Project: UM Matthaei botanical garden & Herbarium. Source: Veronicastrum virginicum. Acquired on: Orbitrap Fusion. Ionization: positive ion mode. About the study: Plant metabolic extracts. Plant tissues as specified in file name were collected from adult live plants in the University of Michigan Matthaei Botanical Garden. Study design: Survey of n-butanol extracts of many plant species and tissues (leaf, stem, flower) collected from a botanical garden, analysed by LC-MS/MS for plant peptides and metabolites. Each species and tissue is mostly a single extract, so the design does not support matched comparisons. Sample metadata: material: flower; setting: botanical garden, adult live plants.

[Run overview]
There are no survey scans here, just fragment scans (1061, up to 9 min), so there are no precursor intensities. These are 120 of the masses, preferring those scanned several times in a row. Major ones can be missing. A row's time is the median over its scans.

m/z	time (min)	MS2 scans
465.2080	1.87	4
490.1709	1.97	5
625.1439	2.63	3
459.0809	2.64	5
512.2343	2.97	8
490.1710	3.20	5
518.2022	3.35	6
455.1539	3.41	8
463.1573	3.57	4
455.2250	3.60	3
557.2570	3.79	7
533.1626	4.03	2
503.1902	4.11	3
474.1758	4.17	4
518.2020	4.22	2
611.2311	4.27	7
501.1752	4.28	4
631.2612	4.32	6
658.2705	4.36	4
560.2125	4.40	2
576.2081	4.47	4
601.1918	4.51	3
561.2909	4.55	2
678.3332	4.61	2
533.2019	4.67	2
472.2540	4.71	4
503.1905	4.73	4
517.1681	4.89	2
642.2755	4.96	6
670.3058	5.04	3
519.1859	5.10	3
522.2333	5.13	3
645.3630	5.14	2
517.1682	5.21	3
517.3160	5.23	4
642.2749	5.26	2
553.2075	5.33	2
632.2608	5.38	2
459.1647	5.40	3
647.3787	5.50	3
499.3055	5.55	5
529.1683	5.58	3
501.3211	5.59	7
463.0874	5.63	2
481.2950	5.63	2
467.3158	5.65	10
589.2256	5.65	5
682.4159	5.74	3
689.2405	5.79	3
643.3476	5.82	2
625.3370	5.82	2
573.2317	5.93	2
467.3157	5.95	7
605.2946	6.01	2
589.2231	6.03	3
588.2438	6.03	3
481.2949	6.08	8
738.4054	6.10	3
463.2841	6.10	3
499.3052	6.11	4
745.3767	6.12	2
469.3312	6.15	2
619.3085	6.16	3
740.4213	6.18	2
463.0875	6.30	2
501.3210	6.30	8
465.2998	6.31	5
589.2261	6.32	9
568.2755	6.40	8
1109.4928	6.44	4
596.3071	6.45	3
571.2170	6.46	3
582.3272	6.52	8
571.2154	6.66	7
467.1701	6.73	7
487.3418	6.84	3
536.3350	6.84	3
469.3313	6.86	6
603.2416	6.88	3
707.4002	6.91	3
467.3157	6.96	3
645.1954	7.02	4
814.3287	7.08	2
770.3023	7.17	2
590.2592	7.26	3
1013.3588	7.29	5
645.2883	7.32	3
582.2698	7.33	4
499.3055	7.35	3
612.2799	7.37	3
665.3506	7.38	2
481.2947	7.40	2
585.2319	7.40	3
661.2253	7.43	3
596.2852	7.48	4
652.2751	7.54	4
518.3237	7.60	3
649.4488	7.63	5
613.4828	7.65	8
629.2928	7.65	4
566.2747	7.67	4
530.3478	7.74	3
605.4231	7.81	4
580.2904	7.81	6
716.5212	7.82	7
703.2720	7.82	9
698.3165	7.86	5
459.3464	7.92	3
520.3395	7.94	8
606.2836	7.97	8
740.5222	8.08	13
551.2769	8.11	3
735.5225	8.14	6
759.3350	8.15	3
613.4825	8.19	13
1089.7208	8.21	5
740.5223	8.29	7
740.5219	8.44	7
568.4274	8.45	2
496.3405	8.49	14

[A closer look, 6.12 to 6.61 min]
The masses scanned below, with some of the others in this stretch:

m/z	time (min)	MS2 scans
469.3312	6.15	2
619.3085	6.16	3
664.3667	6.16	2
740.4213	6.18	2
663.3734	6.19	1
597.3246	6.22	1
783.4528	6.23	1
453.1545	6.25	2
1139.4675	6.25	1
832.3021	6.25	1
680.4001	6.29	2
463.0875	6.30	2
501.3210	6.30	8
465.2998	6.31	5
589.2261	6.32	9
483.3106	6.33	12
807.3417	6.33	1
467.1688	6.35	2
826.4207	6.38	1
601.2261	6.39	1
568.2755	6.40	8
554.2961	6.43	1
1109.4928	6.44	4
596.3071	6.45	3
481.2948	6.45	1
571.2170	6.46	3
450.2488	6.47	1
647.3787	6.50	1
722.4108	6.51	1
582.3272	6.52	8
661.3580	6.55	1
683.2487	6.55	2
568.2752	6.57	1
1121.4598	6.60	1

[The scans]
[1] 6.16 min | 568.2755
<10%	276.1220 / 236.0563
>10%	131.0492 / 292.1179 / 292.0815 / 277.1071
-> Ion formula probably C26H43NNaO11+. This ion alone may not settle the call. (p = 0.52).
Annotated peaks: 276.1220: C13H19NNaO4+; 277.1071: C15H17O5+; 292.0815: C14H14NO6+; 292.1179: C15H18NO5+

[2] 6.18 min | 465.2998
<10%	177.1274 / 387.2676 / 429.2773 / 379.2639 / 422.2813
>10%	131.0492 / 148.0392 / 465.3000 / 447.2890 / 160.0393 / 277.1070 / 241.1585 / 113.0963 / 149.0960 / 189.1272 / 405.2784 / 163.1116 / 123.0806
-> Ion formula probably C30H41O4+. (p = 0.83).
Annotated peaks: 113.0963: C7H13O+; 123.0806: C8H11O+; 149.0960: C10H13O+; 163.1116: C11H15O+; 177.1274: C12H17O+; 189.1272: C13H17O+; 241.1585: C17H21O+; 379.2639: C26H35O2+ (loss of C4H6O2); 387.2676: C28H35O+ (loss of C2H6O3); 405.2784: C28H37O2+ (loss of C2H4O2); 447.2890: C30H39O3+ (loss of H2O); 465.3000: C30H41O4+ (precursor)

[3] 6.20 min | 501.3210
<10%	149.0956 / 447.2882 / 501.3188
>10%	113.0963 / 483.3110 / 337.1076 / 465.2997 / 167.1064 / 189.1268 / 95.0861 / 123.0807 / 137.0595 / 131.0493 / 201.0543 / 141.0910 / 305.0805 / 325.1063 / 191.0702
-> Composition C30H45O6+; not identified further. A better scan would help confirm this. (p = 0.97).
Annotated peaks: 95.0861: C7H11+; 113.0963: C7H13O+; 123.0807: C8H11O+; 137.0595: C8H9O2+; 141.0910: C8H13O2+; 149.0956: C10H13O+; 167.1064: C10H15O2+; 191.0702: C11H11O3+; 201.0543: C12H9O3+; 447.2882: C30H39O3+ (loss of 3 H2O); 465.2997: C30H41O4+ (loss of 2 H2O); 483.3110: C30H43O5+ (loss of H2O); 501.3188: C30H45O6+ (precursor)

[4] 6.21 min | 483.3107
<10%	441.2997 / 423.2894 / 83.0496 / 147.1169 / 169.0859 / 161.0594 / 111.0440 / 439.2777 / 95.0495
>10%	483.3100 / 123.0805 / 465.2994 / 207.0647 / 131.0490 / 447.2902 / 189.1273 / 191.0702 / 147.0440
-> Composition C30H43O5+; not identified further. A better scan would help confirm this. (p = 0.98).
Annotated peaks: 83.0496: C5H7O+; 95.0495: C6H7O+; 111.0440: C6H7O2+; 123.0805: C8H11O+; 147.0440: C9H7O2+; 147.1169: C11H15+; 161.0594: C10H9O2+; 169.0859: C9H13O3+; 189.1273: C13H17O+; 191.0702: C11H11O3+; 207.0647: C11H11O4+; 423.2894: C28H39O3+ (loss of C2H4O2); 441.2997: C28H41O4+ (loss of C2H2O); 447.2902: C30H39O3+ (loss of 2 H2O); 465.2994: C30H41O4+ (loss of H2O); 483.3100: C30H43O5+ (precursor)

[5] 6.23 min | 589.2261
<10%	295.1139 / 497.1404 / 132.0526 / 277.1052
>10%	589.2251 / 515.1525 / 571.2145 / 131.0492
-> Ion formula probably C28H38NaO12+. (p = 0.61).
Annotated peaks: 295.1139: C22H15O+; 515.1525: C24H28NaO11+ (loss of C4H10O); 571.2145: C28H36NaO11+ (loss of H2O); 589.2251: C28H38NaO12+ (precursor)

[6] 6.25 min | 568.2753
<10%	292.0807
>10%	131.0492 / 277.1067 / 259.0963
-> Formula candidates: C28H42NO11+, score 0.79. Top candidate: [M+NH4]+ of C28H38O11. Assuming C28H42NO11+: peaks explained: 292.0807 C14H14NO6+, 277.1067 C15H17O5+, 259.0963 C15H15O4+. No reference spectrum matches.

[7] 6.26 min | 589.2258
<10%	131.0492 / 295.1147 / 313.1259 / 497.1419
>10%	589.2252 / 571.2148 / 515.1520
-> Ion formula probably C28H38NaO12+. (p = 0.61).
Annotated peaks: 295.1147: C13H20NaO6+; 313.1259: C13H22NaO7+; 515.1520: C24H28NaO11+ (loss of C4H10O); 571.2148: C28H36NaO11+ (loss of H2O); 589.2252: C28H38NaO12+ (precursor)

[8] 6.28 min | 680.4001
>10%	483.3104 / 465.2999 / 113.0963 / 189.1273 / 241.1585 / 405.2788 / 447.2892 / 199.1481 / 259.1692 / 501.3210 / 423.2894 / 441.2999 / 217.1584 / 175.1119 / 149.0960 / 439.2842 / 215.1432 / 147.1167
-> Ion C36H58NO11+, likely [M+NH4]+ of C36H54O11; structure open. (p = 1.00). Likely class: Steroids and steroid derivatives.
Ranked candidates for C36H54O11 [M+NH4]+: 0.07 C=C(C)CCC(=O)C(C)(O)C1C(O)CC2(C)C3CC=C4C(CC(OC5OC(CO)C(O)C(O)C5O)C(=O)C4(C)C)C3(C)C(=O)CC12C (in silico); 0.05 CC(C)(O)CCC(=O)C(C)(O)C1CCC2(C)C3CC=C4C(C=C(OC5OC(CO)C(O)C(O)C5O)C(=O)C4(C)C)C3(C)C(=O)CC12C; 0.88 not listed
Annotated peaks: 113.0963: C7H13O+; 147.1167: C11H15+; 149.0960: C10H13O+; 175.1119: C12H15O+; 189.1273: C13H17O+; 199.1481: C15H19+; 215.1432: C15H19O+; 217.1584: C15H21O+; 241.1585: C17H21O+; 259.1692: C17H23O2+; 423.2894: C28H39O3+; 439.2842: C28H39O4+; 441.2999: C28H41O4+; 483.3104: C30H43O5+ (loss of C6H15NO6); 501.3210: C30H45O6+ (loss of C6H13NO5)

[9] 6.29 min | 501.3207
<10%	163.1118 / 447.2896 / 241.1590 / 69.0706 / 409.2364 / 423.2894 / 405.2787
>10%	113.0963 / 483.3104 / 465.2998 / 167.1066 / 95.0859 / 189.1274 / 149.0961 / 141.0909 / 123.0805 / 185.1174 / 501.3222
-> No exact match. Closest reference: Cucurbitacin IIb, CC(C)(O)CCC(=O)C(C)(O)C1C(O)CC2(C)C3CC=C4C(CC(O)C(O)C4(C)C)C3(C)C(=O)CC12C ([M+H-H2O]+ 503.3367), shifted by -2.0157 (-H2). 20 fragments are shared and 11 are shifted. That gives C30H45O6+. The link is tentative.
Annotated peaks: 69.0706: C5H9+; 95.0859: C7H11+; 113.0963: C7H13O+; 123.0805: C8H11O+; 141.0909: C8H13O2+; 149.0961: C10H13O+; 163.1118: C11H15O+; 167.1066: C10H15O2+; 185.1174: C10H17O3+; 189.1274: C13H17O+; 241.1590: C17H21O+; 447.2896: C30H39O3+ (loss of 3 H2O); 465.2998: C30H41O4+ (loss of 2 H2O); 483.3104: C30H43O5+ (loss of H2O); 501.3222: C30H45O6+ (precursor)

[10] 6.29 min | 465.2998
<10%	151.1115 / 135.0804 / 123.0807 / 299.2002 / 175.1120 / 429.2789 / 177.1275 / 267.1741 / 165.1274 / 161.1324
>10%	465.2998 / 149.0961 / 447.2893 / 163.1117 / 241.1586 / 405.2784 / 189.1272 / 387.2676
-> Ion formula probably C30H41O4+. (p = 0.54).
Annotated peaks: 123.0807: C8H11O+; 135.0804: C9H11O+; 149.0961: C10H13O+; 151.1115: C10H15O+; 161.1324: C12H17+; 163.1117: C11H15O+; 165.1274: C11H17O+; 175.1120: C12H15O+; 177.1275: C12H17O+; 189.1272: C13H17O+; 241.1586: C17H21O+; 267.1741: C19H23O+ (loss of C11H18O3); 299.2002: C20H27O2+ (loss of C10H14O2); 387.2676: C28H35O+ (loss of C2H6O3); 405.2784: C28H37O2+ (loss of C2H4O2); 429.2789: C30H37O2+ (loss of 2 H2O); 447.2893: C30H39O3+ (loss of H2O); 465.2998: C30H41O4+ (precursor)

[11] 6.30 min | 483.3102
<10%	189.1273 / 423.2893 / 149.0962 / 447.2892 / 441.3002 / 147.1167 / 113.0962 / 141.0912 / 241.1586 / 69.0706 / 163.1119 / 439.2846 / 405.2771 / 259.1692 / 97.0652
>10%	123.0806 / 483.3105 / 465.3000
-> Composition C30H43O5+; not identified further. (p = 1.00). Likely class: Steroids and steroid derivatives.
Ranked candidates for C30H46O7 [M+H-2H2O]+: 0.19 Cucurbitacin R, CC(C)(O)CCC(=O)C(C)(O)C1C(O)CC2(C)C3CC=C4C(CC(O)C(=O)C4(C)C)C3(C)C(=O)CC12C; 0.81 not listed
Annotated peaks: 69.0706: C5H9+; 113.0962: C7H13O+; 123.0806: C8H11O+; 141.0912: C8H13O2+; 147.1167: C11H15+; 149.0962: C10H13O+; 163.1119: C11H15O+; 189.1273: C13H17O+; 241.1586: C17H21O+; 423.2893: C28H39O3+ (loss of C2H4O2); 439.2846: C28H39O4+ (loss of C2H4O); 441.3002: C28H41O4+ (loss of C2H2O); 447.2892: C30H39O3+ (loss of 2 H2O); 465.3000: C30H41O4+ (loss of H2O); 483.3105: C30H43O5+ (precursor)

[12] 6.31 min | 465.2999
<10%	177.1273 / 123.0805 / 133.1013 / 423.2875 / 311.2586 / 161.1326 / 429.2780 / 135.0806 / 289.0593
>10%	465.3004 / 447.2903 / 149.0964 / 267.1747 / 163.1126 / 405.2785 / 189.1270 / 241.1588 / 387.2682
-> Ion formula probably C30H41O4+. (p = 0.54).
Annotated peaks: 123.0805: C8H11O+; 133.1013: C10H13+; 135.0806: C9H11O+; 149.0964: C10H13O+; 161.1326: C12H17+; 163.1126: C11H15O+; 177.1273: C12H17O+; 189.1270: C13H17O+; 241.1588: C17H21O+; 267.1747: C19H23O+ (loss of C11H18O3); 311.2586: C19H35O3+ (loss of C11H6O); 387.2682: C28H35O+ (loss of C2H6O3); 405.2785: C28H37O2+ (loss of C2H4O2); 429.2780: C30H37O2+ (loss of 2 H2O); 447.2903: C30H39O3+ (loss of H2O); 465.3004: C30H41O4+ (precursor)

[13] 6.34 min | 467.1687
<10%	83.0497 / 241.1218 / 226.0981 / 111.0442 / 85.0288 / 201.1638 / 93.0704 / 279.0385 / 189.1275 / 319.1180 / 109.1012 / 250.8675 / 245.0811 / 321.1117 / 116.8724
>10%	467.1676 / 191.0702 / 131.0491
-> Low-mass fragments fit 109.1012 C8H13+, 93.0704 C7H9+, 85.0288 C4H5O2+, 83.0497 C5H7O+. Formula: undetermined. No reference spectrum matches.

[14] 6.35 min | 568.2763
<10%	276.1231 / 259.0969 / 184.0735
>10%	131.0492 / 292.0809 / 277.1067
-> Formula candidates: C28H42NO11+, score 0.58. Top candidate: [M+NH4]+ of C28H38O11. Assuming C28H42NO11+: fragments: 292.0809 C14H14NO6+, 277.1067 C15H17O5+, 276.1231 C15H18NO4+, 259.0969 C15H15O4+. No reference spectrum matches.

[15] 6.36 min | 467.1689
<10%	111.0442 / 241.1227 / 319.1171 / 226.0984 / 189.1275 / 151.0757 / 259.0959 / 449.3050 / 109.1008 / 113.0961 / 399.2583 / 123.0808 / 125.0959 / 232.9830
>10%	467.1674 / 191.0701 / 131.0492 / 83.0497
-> Formula candidates: C26H27O8+, score 0.68. Assuming C26H27O8+: assigned product ions: 319.1171 C17H19O6+, 259.0959 C15H15O4+, 241.1227 C16H17O2+, 191.0701 C11H11O3+, 189.1275 C13H17O+, 151.0757 C9H11O2+, 111.0442 C6H7O2+, 83.0497 C5H7O+. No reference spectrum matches.

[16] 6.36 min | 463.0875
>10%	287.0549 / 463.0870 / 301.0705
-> Tentatively Luteolin 7-glucuronide, O=C(O)C1OC(Oc2cc(O)c3c(=O)cc(-c4ccc(O)c(O)c4)oc3c2)C(O)C(O)C1O or a related isomer (C21H18O12, [M+H]+). (p = 0.64).
Ranked candidates: 0.12 Luteolin 7-glucuronide, O=C(O)C1OC(Oc2cc(O)c3c(=O)cc(-c4ccc(O)c(O)c4)oc3c2)C(O)C(O)C1O as [M+H]+; 0.12 Scutellarein-7-glucuronide, O=C(O)C1OC(Oc2cc3oc(-c4ccc(O)cc4)cc(=O)c3c(O)c2O)C(O)C(O)C1O as [M+H]+; 0.08 O=C(O)C1OC(Oc2cc(O)c3cc(O)c(-c4ccc(O)c(O)c4)[o+]c3c2)C(O)C(O)C1O as [M]+; 0.05 O=C(O)C1OC(Oc2cc3c(O)cc(O)cc3[o+]c2-c2ccc(O)c(O)c2)C(O)C(O)C1O as [M]+; 0.63 not listed
Annotated peaks: 287.0549: C15H11O6+ (loss of C6H8O6); 301.0705: C16H13O6+ (loss of C5H6O6); 463.0870: C21H19O12+ (precursor)

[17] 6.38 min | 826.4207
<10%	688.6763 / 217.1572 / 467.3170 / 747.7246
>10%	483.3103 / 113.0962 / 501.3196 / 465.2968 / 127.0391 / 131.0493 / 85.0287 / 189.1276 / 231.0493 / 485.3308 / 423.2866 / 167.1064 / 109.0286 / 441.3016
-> Ion C41H64NO16+, likely [M+NH4]+ of C41H60O16; structure open. (p = 0.95).
Annotated peaks: 85.0287: C4H5O2+; 109.0286: C6H5O2+; 113.0962: C7H13O+; 127.0391: C6H7O3+; 167.1064: C10H15O2+; 189.1276: C13H17O+; 231.0493: C9H11O7+; 441.3016: C28H41O4+; 467.3170: C30H43O4+; 483.3103: C30H43O5+; 485.3308: C23H49O10+; 501.3196: C30H45O6+

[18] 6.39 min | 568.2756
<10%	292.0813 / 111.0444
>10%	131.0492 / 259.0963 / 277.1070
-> Formula candidates: C28H42NO11+, score 0.79. Top candidate: [M+NH4]+ of C28H38O11. Assuming C28H42NO11+: assigned product ions: 292.0813 C14H14NO6+, 277.1070 C15H17O5+, 259.0963 C15H15O4+, 111.0444 C6H7O2+. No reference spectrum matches.

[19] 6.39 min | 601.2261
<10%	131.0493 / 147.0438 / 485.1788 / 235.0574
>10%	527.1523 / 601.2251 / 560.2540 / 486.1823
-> Ion C29H38NaO12+, likely [M+Na]+ of C29H38O12; structure open. (p = 0.72).
Annotated peaks: 527.1523: C25H28NaO11+ (loss of C4H10O); 601.2251: C29H38NaO12+ (precursor)

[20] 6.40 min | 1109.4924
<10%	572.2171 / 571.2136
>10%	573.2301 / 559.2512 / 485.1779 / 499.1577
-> Ion formula probably C53H82KO22+. This ion alone may not settle the call. Some main peaks are unassigned, so the spectrum may be mixed.

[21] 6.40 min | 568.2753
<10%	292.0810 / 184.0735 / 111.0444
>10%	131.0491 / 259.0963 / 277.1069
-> Formula candidates: C28H42NO11+, score 0.79. Assuming C28H42NO11+: assigned ions: 292.0810 C14H14NO6+, 277.1069 C15H17O5+, 259.0963 C15H15O4+. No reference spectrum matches.

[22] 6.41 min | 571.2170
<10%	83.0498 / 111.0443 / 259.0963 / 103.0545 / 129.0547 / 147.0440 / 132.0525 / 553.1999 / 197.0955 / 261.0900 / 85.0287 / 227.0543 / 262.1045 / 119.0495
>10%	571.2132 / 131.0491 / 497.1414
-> Ion formula probably C28H36NaO11+. This ion alone may not settle the call. (p = 0.70).
Annotated peaks: 83.0498: C5H7O+; 85.0287: C4H5O2+; 103.0545: C8H7+; 111.0443: C6H7O2+; 129.0547: C6H9O3+; 147.0440: C9H7O2+; 259.0963: C15H15O4+; 261.0900: C16H14NaO2+; 497.1414: C24H26NaO10+ (loss of C4H10O); 571.2132: C28H36NaO11+ (precursor)

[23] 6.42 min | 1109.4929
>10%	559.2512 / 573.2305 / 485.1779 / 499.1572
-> Ion formula probably C53H82KO22+. This ion alone may not settle the call. Some main peaks are unassigned, so the spectrum may be mixed.

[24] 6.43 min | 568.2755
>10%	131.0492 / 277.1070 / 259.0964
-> Formula candidates: C28H42NO11+, score 0.84. Top candidate: [M+NH4]+ of C28H38O11. Assuming C28H42NO11+: peaks explained: 277.1070 C15H17O5+, 259.0964 C15H15O4+. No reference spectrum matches.

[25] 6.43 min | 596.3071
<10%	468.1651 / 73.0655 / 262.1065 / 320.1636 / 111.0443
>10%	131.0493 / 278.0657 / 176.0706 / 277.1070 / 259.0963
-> Ion formula probably C30H46NO11+. (p = 0.61).
Annotated peaks: 73.0655: C4H9O+; 176.0706: C10H10NO2+; 259.0963: C15H15O4+; 277.1070: C15H17O5+; 278.0657: C13H12NO6+; 320.1636: C21H22NO2+

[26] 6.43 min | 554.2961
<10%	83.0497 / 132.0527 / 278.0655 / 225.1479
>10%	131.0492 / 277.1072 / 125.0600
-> Formula candidates: C28H44NO10+, score 0.80. Assuming C28H44NO10+: assigned ions: 278.0655 C13H12NO6+, 277.1072 C15H17O5+, 125.0600 C7H9O2+, 83.0497 C5H7O+. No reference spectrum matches.

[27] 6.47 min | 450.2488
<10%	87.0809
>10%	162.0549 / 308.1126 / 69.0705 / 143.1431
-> Formula candidates: C24H36NO7+, score 0.82. Assuming C24H36NO7+: assigned product ions: 308.1126 C15H18NO6+, 162.0549 C9H8NO2+, 143.1431 C9H19O+, 87.0809 C5H11O+, 69.0705 C5H9+. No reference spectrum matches.

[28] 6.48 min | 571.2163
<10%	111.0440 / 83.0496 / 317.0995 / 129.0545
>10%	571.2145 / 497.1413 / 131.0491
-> Ion formula probably C28H36NaO11+. This ion alone may not settle the call. (p = 0.80).
Annotated peaks: 83.0496: C5H7O+; 111.0440: C6H7O2+; 317.0995: C15H18NaO6+; 497.1413: C24H26NaO10+ (loss of C4H10O); 571.2145: C28H36NaO11+ (precursor)

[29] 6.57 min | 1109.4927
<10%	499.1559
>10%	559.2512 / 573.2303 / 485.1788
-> Ion formula probably C53H82KO22+. This ion alone may not settle the call. Some main peaks are unassigned, so the spectrum may be mixed.

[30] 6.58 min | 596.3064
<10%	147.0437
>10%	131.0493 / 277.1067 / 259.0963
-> Ion formula probably C30H46NO11+. (p = 0.61).
Annotated peaks: 259.0963: C15H15O4+; 277.1067: C15H17O5+

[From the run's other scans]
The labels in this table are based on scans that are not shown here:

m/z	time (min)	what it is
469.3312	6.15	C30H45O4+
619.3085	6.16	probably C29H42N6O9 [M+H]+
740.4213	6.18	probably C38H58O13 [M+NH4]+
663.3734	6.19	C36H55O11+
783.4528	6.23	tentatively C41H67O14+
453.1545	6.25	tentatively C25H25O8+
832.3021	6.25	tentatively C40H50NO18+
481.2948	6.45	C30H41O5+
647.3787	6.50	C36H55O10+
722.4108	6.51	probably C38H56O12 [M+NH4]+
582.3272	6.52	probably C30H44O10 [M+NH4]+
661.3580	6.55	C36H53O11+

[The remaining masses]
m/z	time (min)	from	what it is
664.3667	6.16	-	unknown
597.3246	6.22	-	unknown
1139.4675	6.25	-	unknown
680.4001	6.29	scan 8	probably C36H54O11 [M+NH4]+
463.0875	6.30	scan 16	tentatively Luteolin 7-glucuronide or an isomer, C21H18O12 [M+H]+
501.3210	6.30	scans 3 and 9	probably C30H45O6+
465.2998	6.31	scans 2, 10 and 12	tentatively C30H41O4+
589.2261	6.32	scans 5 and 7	tentatively C28H38NaO12+
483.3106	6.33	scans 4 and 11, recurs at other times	probably C30H43O5+ (perhaps background, or a peak's tail)
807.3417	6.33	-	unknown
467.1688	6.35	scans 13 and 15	unknown
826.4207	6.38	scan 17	probably C41H60O16 [M+NH4]+
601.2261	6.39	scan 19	probably C29H38O12 [M+Na]+
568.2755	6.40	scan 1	tentatively C26H43NNaO11+
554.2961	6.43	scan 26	unknown
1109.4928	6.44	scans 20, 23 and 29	tentatively C53H82KO22+ (the spectrum may be mixed)
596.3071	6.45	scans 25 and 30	tentatively C30H46NO11+
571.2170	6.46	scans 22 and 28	tentatively C28H36NaO11+
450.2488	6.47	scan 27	unknown
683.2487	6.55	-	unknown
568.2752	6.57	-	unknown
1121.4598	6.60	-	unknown